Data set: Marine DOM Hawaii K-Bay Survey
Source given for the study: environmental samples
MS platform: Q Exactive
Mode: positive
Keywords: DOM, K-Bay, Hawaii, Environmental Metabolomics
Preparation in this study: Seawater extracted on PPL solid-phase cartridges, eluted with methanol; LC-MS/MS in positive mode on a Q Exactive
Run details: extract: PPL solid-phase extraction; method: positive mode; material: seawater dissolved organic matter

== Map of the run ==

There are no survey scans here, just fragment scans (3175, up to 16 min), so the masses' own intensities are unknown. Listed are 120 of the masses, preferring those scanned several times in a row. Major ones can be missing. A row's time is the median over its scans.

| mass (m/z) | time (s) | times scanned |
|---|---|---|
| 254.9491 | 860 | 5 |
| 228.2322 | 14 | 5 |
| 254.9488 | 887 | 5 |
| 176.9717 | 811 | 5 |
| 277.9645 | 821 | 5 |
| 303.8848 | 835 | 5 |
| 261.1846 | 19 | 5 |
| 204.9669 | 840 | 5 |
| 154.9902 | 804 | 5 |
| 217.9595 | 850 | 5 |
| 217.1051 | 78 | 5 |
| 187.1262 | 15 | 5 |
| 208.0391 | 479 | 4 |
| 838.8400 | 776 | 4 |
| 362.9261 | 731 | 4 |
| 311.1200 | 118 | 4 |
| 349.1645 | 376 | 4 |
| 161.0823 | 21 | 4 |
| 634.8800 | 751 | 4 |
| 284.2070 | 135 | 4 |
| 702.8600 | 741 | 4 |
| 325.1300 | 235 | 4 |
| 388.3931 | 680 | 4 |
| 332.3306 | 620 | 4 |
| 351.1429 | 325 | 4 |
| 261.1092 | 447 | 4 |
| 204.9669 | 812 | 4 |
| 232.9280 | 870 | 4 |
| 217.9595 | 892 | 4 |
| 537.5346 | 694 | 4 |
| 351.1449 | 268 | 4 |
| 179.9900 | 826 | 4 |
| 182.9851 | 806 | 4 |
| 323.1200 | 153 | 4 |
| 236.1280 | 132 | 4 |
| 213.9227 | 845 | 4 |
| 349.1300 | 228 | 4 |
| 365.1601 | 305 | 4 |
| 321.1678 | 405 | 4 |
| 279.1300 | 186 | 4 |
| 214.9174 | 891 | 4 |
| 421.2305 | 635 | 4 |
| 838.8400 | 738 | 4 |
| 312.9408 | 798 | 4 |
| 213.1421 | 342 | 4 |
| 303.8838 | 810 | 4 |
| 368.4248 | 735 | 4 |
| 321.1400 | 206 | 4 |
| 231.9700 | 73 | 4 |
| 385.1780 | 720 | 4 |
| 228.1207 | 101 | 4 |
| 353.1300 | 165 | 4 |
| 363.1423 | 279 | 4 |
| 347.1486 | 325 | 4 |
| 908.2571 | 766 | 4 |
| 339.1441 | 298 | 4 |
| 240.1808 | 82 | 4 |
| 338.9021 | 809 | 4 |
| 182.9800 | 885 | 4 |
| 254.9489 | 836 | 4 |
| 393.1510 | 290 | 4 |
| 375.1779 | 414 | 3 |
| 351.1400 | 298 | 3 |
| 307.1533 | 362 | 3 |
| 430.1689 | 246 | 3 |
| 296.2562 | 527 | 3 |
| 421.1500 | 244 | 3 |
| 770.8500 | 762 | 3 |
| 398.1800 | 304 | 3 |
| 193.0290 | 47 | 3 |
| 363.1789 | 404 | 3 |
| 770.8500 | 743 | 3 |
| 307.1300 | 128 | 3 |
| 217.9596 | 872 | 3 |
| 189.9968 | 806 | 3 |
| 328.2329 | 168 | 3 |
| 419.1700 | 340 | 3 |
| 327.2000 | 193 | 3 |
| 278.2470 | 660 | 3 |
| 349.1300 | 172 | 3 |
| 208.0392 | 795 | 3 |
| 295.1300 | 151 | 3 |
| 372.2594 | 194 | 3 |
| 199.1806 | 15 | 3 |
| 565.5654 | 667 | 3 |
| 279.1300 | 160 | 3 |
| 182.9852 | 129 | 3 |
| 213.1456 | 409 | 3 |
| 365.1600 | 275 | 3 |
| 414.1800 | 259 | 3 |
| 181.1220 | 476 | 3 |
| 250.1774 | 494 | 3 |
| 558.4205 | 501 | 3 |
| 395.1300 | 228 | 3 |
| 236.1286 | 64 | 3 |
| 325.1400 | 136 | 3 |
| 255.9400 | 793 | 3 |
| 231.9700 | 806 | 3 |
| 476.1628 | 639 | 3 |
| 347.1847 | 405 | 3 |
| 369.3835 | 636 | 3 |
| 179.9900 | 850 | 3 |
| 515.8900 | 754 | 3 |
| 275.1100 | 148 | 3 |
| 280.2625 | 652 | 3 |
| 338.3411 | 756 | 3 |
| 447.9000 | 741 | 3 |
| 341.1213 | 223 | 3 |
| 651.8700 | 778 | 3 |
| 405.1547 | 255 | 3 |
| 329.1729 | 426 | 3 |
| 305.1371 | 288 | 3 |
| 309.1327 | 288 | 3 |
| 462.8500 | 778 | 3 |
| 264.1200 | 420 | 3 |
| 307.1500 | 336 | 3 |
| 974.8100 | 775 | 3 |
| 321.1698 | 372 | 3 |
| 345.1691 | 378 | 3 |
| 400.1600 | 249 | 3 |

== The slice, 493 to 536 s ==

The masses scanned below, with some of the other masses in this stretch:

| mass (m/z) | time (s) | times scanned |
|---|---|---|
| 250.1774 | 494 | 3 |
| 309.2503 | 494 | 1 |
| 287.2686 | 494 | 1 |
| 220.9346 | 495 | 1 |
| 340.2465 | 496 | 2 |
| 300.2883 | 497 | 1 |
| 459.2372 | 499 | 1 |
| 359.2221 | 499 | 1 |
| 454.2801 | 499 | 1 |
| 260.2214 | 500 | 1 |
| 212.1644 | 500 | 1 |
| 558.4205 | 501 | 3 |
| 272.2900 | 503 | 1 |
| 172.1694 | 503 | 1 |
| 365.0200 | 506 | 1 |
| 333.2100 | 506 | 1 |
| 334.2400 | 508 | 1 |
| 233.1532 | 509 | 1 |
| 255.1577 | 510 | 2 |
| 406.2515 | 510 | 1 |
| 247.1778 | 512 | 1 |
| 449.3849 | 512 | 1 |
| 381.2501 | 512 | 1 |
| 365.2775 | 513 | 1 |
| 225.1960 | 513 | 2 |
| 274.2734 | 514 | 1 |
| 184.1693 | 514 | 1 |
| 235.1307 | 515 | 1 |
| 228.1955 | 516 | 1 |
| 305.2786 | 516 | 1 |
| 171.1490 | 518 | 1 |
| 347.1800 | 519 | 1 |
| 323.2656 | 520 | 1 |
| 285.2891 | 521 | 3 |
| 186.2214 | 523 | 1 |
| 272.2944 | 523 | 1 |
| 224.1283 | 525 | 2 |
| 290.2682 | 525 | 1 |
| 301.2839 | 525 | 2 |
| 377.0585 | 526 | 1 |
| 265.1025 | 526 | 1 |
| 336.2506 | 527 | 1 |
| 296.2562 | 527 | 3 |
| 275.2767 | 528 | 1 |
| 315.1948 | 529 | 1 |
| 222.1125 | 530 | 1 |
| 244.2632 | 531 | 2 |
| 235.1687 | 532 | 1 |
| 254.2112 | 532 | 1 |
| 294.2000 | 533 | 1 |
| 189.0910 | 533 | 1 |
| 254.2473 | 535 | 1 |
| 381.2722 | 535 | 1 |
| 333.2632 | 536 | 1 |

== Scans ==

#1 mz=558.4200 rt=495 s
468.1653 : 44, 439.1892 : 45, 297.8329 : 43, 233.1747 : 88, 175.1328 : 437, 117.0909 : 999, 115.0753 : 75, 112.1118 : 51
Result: [M+NH4]+ of C27H56O10; best candidate, uncertain: PPG (9), CC(O)COC(C)COC(C)COC(C)COC(C)COC(C)COC(C)COC(C)COC(C)CO. Likely class: Organooxygen compounds.
Structure candidates for C27H56O10 [M+NH4]+, most likely first:
PPG (9), CC(O)COC(C)COC(C)COC(C)COC(C)COC(C)COC(C)COC(C)COC(C)CO (0.66)
none of these (0.34)
Peak formulas, by exact mass:
233.1747: C12H25O4+
175.1328: C9H19O3+
117.0909: C6H13O2+
115.0753: C6H11O2+

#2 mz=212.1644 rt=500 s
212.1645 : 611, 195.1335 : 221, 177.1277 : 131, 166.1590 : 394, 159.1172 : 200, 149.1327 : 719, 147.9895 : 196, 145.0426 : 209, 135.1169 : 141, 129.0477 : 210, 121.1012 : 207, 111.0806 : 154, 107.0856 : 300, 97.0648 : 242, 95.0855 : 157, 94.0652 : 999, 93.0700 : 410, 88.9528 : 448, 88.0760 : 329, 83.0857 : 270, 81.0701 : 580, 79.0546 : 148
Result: Ion formula C12H22NO2+; adduct and structure open.
Structure candidates for C12H21NO2 [M+H]+, most likely first:
azacyclotridecane-2,13-dione, O=C1CCCCCCCCCCC(=O)N1 (0.10)
none of these (0.90)
Peak formulas, by exact mass:
212.1645: C12H22NO2+ precursor
177.1277: C12H17O+ (loss of H2O + NH3)
166.1590: C11H20N+ (loss of CH2O2)
159.1172: C12H15+ (loss of 2 H2O + NH3)
149.1327: C11H17+ (loss of CH5NO2)
135.1169: C10H15+ (loss of C2H7NO2)
121.1012: C9H13+ (loss of C3H9NO2)
111.0806: C7H11O+ (loss of C5H11NO)
107.0856: C8H11+ (loss of C4H11NO2)
97.0648: C6H9O+ (loss of C6H13NO)
95.0855: C7H11+ (loss of C5H11NO2)
94.0652: C6H8N+ (loss of C6H14O2)
93.0700: C7H9+ (loss of C5H13NO2)
88.0760: C4H10NO+ (loss of C8H12O)
83.0857: C6H11+ (loss of C6H11NO2)
81.0701: C6H9+ (loss of C6H13NO2)
79.0546: C6H7+ (loss of C6H15NO2)

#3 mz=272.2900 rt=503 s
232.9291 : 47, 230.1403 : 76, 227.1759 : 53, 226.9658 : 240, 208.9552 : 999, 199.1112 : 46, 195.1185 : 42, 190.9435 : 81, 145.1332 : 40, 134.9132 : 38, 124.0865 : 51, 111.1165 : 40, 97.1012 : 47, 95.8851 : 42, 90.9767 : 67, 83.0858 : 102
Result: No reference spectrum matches. No formula scored well.

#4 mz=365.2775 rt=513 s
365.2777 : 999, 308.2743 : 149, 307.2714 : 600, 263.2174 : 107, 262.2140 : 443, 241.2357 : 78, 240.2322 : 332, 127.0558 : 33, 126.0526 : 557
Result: [M+Na]+ of C19H38N2O3: Lauramidopropyl betaine, CCCCCCCCCCCC(=O)NCCC[N+](C)(C)CC(=O)[O-], or an isomer much like it.
Peak formulas, by exact mass:
365.2777: C19H38N2NaO3+ precursor
307.2714: C17H36N2NaO+ (loss of C2H2O2)
262.2140: C15H29NNaO+ (loss of C4H9NO2)
240.2322: C15H30NO+ (loss of C4H8NNaO2)
126.0526: C4H9NNaO2+

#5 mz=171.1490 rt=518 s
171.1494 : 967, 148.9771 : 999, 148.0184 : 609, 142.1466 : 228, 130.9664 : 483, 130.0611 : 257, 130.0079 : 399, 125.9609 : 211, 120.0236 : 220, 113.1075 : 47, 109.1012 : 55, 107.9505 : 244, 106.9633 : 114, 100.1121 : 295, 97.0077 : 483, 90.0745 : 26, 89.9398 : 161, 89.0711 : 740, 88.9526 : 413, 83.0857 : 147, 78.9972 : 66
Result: Ion formula C9H19N2O+; adduct and structure open. A better scan would help confirm this. Some main peaks are unassigned, so the spectrum may be mixed.

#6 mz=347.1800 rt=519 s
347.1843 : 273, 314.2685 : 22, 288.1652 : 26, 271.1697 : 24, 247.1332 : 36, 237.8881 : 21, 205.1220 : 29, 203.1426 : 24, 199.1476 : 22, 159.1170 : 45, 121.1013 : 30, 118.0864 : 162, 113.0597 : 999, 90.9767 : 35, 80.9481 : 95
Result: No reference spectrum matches. Candidate ion formulas, none certain: C15H27N2O7+ 0.16. Low-mass fragments fit 118.0864 C5H12NO2+.

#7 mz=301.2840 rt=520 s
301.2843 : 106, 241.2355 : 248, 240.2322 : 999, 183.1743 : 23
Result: Likely lauramidopropyl dimethylamine oxide, CCCCCCCCCCCC(=O)NCCC[N+](C)(C)[O-] or a close isomer (C17H36N2O2, [M+H]+). Likely class: Fatty Acyls.
Peak formulas, by exact mass:
301.2843: C17H37N2O2+ precursor
240.2322: C15H30NO+ (loss of C2H7NO)

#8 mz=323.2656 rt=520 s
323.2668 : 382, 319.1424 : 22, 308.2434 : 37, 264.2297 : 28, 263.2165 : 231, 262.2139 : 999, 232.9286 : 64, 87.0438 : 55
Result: Elutes with scan 7, and together they fit one molecule, C17H36N2O2, as [M+H]+ there and [M+Na]+ here. Likely lauramidopropyl dimethylamine oxide, CCCCCCCCCCCC(=O)NCCC[N+](C)(C)[O-] or a close isomer (C17H36N2O2, [M+Na]+). Another ion of the same compound would help confirm this.
Peak formulas, by exact mass:
323.2668: C17H36N2NaO2+ precursor
262.2139: C15H29NNaO+ (loss of C2H7NO)
87.0438: C4H7O2+

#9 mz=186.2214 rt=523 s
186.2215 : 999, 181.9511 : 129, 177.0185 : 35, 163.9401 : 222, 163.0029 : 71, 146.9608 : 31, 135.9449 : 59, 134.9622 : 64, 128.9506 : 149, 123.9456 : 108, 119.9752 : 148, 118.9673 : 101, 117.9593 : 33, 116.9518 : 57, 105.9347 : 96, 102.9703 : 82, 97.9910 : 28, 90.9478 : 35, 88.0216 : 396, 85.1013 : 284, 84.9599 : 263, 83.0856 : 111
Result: Ion formula C12H28N+; adduct and structure open. A better scan would help confirm this.

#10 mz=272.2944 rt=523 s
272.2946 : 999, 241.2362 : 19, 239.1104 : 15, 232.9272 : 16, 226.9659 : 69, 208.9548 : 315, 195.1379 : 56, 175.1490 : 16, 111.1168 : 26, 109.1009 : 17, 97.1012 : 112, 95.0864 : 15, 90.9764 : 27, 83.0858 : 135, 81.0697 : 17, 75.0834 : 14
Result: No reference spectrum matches. No formula scored well.

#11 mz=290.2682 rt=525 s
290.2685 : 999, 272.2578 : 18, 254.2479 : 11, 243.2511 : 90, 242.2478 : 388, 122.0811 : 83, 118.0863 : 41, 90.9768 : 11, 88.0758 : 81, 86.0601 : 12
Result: Ion C16H36NO3+, likely [M+H]+ of C16H35NO3; structure open. Likely class: Organonitrogen compounds.
Structure candidates for C16H35NO3 [M+H]+, most likely first:
N,N-bis(2-hydroxyethyl)dodecan-1-amine oxide, CCCCCCCCCCCC[N+]([O-])(CCO)CCO (0.46)
none of these (0.54)
Peak formulas, by exact mass:
290.2685: C16H36NO3+ precursor
272.2578: C16H34NO2+ (loss of H2O)
242.2478: C15H32NO+ (loss of CH4O2)
122.0811: C4H12NO3+ (loss of C12H24)
118.0863: C5H12NO2+ (loss of C11H24O)
88.0758: C4H10NO+

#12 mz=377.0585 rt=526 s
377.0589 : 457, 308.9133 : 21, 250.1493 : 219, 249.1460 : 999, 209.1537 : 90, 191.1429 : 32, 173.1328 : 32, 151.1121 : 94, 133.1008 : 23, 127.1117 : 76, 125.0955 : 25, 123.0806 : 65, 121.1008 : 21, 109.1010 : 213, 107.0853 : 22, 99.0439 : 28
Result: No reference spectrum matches. No formula scored well. Low-mass fragments fit 151.1121 C10H15O+, 109.1010 C8H13+.

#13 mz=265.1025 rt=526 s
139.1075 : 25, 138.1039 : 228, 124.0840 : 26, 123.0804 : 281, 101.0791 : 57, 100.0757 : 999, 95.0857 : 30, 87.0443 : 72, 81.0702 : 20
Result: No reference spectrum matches. Candidate ion formulas, none certain: C9H17N2O7+ 0.41. Low-mass fragments fit 87.0443 C4H7O2+.

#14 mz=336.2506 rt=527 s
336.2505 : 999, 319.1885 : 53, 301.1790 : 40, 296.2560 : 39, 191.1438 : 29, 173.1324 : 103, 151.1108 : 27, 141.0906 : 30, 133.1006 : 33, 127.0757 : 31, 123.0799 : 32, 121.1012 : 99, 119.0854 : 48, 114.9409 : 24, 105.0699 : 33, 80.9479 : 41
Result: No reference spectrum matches. No formula scored well. Low-mass fragments fit 133.1006 C10H13+, 127.0757 C7H11O2+, 121.1012 C9H13+, 119.0854 C9H11+, 105.0699 C8H9+.

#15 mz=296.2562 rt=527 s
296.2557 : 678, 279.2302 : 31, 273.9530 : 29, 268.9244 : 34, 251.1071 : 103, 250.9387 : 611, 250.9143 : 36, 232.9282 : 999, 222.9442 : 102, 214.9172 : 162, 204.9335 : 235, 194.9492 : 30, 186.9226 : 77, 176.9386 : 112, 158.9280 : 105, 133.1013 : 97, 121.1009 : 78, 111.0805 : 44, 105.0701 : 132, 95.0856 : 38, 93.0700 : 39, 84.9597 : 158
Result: Likely inorganic or metal-containing ion.

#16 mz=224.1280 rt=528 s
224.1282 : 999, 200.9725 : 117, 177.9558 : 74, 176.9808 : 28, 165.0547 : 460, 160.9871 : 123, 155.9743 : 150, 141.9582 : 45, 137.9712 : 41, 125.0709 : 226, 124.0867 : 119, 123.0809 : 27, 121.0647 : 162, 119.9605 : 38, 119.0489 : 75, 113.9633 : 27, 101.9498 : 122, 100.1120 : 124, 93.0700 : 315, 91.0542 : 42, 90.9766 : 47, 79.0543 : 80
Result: Ion formula C12H18NO3+; adduct and structure open.
Peak formulas, by exact mass:
224.1282: C12H18NO3+ precursor
165.0547: C9H9O3+ (loss of C3H9N)
123.0809: C8H11O+ (loss of C4H7NO2)
121.0647: C8H9O+ (loss of C4H9NO2)
119.0489: C8H7O+ (loss of C4H11NO2)
100.1120: C6H14N+ (loss of C6H4O3)
93.0700: C7H9+ (loss of C5H9NO3)
91.0542: C7H7+ (loss of C5H11NO3)
79.0543: C6H7+ (loss of C6H11NO3)

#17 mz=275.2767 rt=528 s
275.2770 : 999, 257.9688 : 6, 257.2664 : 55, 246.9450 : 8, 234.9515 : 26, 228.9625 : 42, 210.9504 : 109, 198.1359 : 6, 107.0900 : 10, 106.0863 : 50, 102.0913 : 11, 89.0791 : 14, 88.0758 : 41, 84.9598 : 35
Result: Ion formula probably C16H36NO2+. What was isolated is the M+1 isotope of that ion.

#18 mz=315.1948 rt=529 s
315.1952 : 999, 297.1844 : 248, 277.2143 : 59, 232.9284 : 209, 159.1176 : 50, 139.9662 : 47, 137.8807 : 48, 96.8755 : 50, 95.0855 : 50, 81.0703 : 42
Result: Ion formula C20H27O3+; adduct and structure open.

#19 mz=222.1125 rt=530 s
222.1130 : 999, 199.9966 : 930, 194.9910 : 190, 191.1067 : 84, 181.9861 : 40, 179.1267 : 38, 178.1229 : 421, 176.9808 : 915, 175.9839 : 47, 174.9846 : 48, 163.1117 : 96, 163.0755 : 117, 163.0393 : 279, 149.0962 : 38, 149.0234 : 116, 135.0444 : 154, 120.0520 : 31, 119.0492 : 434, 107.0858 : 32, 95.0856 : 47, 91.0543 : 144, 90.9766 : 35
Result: Ion formula probably C12H16NO3+. A better scan would help confirm this.

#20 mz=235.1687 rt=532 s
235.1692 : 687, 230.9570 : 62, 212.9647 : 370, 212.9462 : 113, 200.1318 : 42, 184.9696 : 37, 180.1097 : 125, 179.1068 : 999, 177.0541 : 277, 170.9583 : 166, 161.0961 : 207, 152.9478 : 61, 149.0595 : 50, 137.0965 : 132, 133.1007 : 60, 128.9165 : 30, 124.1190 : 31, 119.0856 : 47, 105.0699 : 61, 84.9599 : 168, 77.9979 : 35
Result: Ion C15H23O2+, likely [M+H]+ of C15H22O2; structure open. A better scan would help confirm this.
Peak formulas, by exact mass:
235.1692: C15H23O2+ precursor
179.1068: C11H15O2+ (loss of C4H8)
161.0961: C11H13O+ (loss of C4H10O)
149.0595: C9H9O2+ (loss of C6H14)
137.0965: C9H13O+ (loss of C6H10O)
133.1007: C10H13+ (loss of C5H10O2)
119.0856: C9H11+ (loss of C6H12O2)
105.0699: C8H9+ (loss of C7H14O2)

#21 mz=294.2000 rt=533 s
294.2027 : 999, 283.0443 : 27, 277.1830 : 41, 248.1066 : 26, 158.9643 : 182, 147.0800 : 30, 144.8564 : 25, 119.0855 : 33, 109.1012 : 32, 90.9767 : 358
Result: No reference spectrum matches. No formula scored well. Low-mass fragments fit 119.0855 C9H11+, 109.1012 C8H13+.

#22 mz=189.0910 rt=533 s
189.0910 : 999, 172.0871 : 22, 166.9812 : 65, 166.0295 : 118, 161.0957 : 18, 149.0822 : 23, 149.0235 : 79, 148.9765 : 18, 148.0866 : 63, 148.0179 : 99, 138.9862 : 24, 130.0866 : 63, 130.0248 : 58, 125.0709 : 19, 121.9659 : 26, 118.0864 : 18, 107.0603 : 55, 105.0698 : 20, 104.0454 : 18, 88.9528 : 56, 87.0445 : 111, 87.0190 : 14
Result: Ion formula probably C12H13O2+. May be an in-source fragment.

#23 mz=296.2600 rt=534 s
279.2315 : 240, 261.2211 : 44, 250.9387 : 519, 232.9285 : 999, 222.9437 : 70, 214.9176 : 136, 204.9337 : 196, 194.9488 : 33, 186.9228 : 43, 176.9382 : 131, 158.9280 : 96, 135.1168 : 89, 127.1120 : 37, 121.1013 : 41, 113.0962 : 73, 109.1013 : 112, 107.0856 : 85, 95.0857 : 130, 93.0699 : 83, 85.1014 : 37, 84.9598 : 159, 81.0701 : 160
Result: Likely inorganic or metal-containing ion.

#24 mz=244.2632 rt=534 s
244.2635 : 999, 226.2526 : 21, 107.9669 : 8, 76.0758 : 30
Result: Ion C15H34NO+, likely [M+H]+ of C15H33NO; structure open.
Structure candidates for C15H33NO [M+H]+, most likely first:
2-[dodecyl(methyl)amino]ethanol, CCCCCCCCCCCCN(C)CCO (0.28)
laurixamine, CCCCCCCCCCCCOCCCN (0.11)
none of these (0.61)
Peak formulas, by exact mass:
244.2635: C15H34NO+ precursor
226.2526: C15H32N+ (loss of H2O)
76.0758: C3H10NO+ (loss of C12H24)

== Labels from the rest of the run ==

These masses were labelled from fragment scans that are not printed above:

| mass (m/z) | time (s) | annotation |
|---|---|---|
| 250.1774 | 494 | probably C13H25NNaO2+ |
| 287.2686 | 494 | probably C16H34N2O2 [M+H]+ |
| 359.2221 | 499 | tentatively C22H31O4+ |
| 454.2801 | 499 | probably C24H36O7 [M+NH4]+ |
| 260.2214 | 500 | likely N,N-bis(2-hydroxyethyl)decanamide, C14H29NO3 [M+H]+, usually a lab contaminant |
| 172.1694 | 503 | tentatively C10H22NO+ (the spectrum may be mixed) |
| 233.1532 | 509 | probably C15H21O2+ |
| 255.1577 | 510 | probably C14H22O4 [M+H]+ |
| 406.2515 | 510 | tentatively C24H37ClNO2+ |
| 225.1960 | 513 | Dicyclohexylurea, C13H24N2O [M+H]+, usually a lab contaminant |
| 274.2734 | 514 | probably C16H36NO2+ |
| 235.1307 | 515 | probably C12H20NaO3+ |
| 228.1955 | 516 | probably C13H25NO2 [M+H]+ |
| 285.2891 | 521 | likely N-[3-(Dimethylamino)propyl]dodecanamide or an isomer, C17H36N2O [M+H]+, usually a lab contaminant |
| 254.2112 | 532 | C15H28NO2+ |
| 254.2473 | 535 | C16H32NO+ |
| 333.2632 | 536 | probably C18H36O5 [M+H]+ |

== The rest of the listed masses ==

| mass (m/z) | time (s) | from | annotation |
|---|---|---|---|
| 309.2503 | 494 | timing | probably [M+Na]+ of the molecule that gives 287.2686 (C16H34N2O2) |
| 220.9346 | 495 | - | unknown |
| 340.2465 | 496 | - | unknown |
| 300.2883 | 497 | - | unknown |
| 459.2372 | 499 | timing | probably [M+Na]+ of the molecule that gives 454.2801 (C24H36O7) |
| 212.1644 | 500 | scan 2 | C12H22NO2+ |
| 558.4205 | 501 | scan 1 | tentatively PPG (9), C27H56O10 [M+NH4]+, usually a lab contaminant |
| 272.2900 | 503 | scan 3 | unknown |
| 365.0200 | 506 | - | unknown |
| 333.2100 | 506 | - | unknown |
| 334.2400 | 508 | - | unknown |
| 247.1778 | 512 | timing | probably [M+Na]+ of the molecule that gives 225.1960 (Dicyclohexylurea), usually a lab contaminant |
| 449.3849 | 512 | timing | probably [2M+H]+ of the molecule that gives 225.1960 (Dicyclohexylurea), usually a lab contaminant |
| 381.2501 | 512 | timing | probably [M+K]+ of the molecule that gives 365.2775 (Lauramidopropyl betaine or an isomer), usually a lab contaminant |
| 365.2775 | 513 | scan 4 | Lauramidopropyl betaine or an isomer, C19H38N2O3 [M+Na]+, usually a lab contaminant |
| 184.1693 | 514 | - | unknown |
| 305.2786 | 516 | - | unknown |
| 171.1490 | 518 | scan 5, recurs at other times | probably C9H19N2O+ (the spectrum may be mixed) (perhaps background, or a peak's tail) |
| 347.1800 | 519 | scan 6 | unknown |
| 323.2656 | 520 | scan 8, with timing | probably [M+Na]+ of the molecule that gives 301.2839 (likely lauramidopropyl dimethylamine oxide or an isomer), usually a lab contaminant |
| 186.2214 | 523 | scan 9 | probably C12H28N+ |
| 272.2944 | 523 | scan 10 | unknown |
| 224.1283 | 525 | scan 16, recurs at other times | C12H18NO3+ (perhaps background, or a peak's tail) |
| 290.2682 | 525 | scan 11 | probably C16H35NO3 [M+H]+ |
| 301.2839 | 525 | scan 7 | likely lauramidopropyl dimethylamine oxide or an isomer, C17H36N2O2 [M+H]+, usually a lab contaminant |
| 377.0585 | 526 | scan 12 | unknown |
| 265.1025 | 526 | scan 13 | unknown |
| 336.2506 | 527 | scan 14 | unknown |
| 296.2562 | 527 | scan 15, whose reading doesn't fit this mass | unknown |
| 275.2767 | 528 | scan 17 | perhaps an isotope peak of C16H36NO2+ |
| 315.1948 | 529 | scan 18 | probably C20H27O3+ |
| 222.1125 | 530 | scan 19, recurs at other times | tentatively C12H16NO3+ (perhaps background, or a peak's tail) |
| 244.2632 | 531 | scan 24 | probably C15H33NO [M+H]+ |
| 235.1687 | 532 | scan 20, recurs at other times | probably C15H22O2 [M+H]+ (perhaps background, or a peak's tail) |
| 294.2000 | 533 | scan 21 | unknown |
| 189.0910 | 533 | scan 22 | tentatively C12H13O2+ |
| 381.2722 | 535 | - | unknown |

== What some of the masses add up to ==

- At 494 s, 2 masses probably come from one molecule, C16H34N2O2: 287.2686 [M+H]+ and 309.2503 [M+Na]+.
- At 499 s, 2 masses probably come from one molecule, C24H36O7: 454.2801 [M+NH4]+ and 459.2372 [M+Na]+.
- At 513 s, 2 masses probably come from one molecule, Lauramidopropyl betaine or an isomer (C19H38N2O3), usually a lab contaminant: 365.2775 [M+Na]+ and 381.2501 [M+K]+.
- At 513 s, 3 masses probably come from one molecule, Dicyclohexylurea (C13H24N2O), usually a lab contaminant: 225.1960 [M+H]+, 247.1778 [M+Na]+ and 449.3849 [2M+H]+.
- At 525 s, 2 masses probably come from one molecule, likely lauramidopropyl dimethylamine oxide or an isomer (C17H36N2O2), usually a lab contaminant: 301.2839 [M+H]+ and 323.2656 [M+Na]+.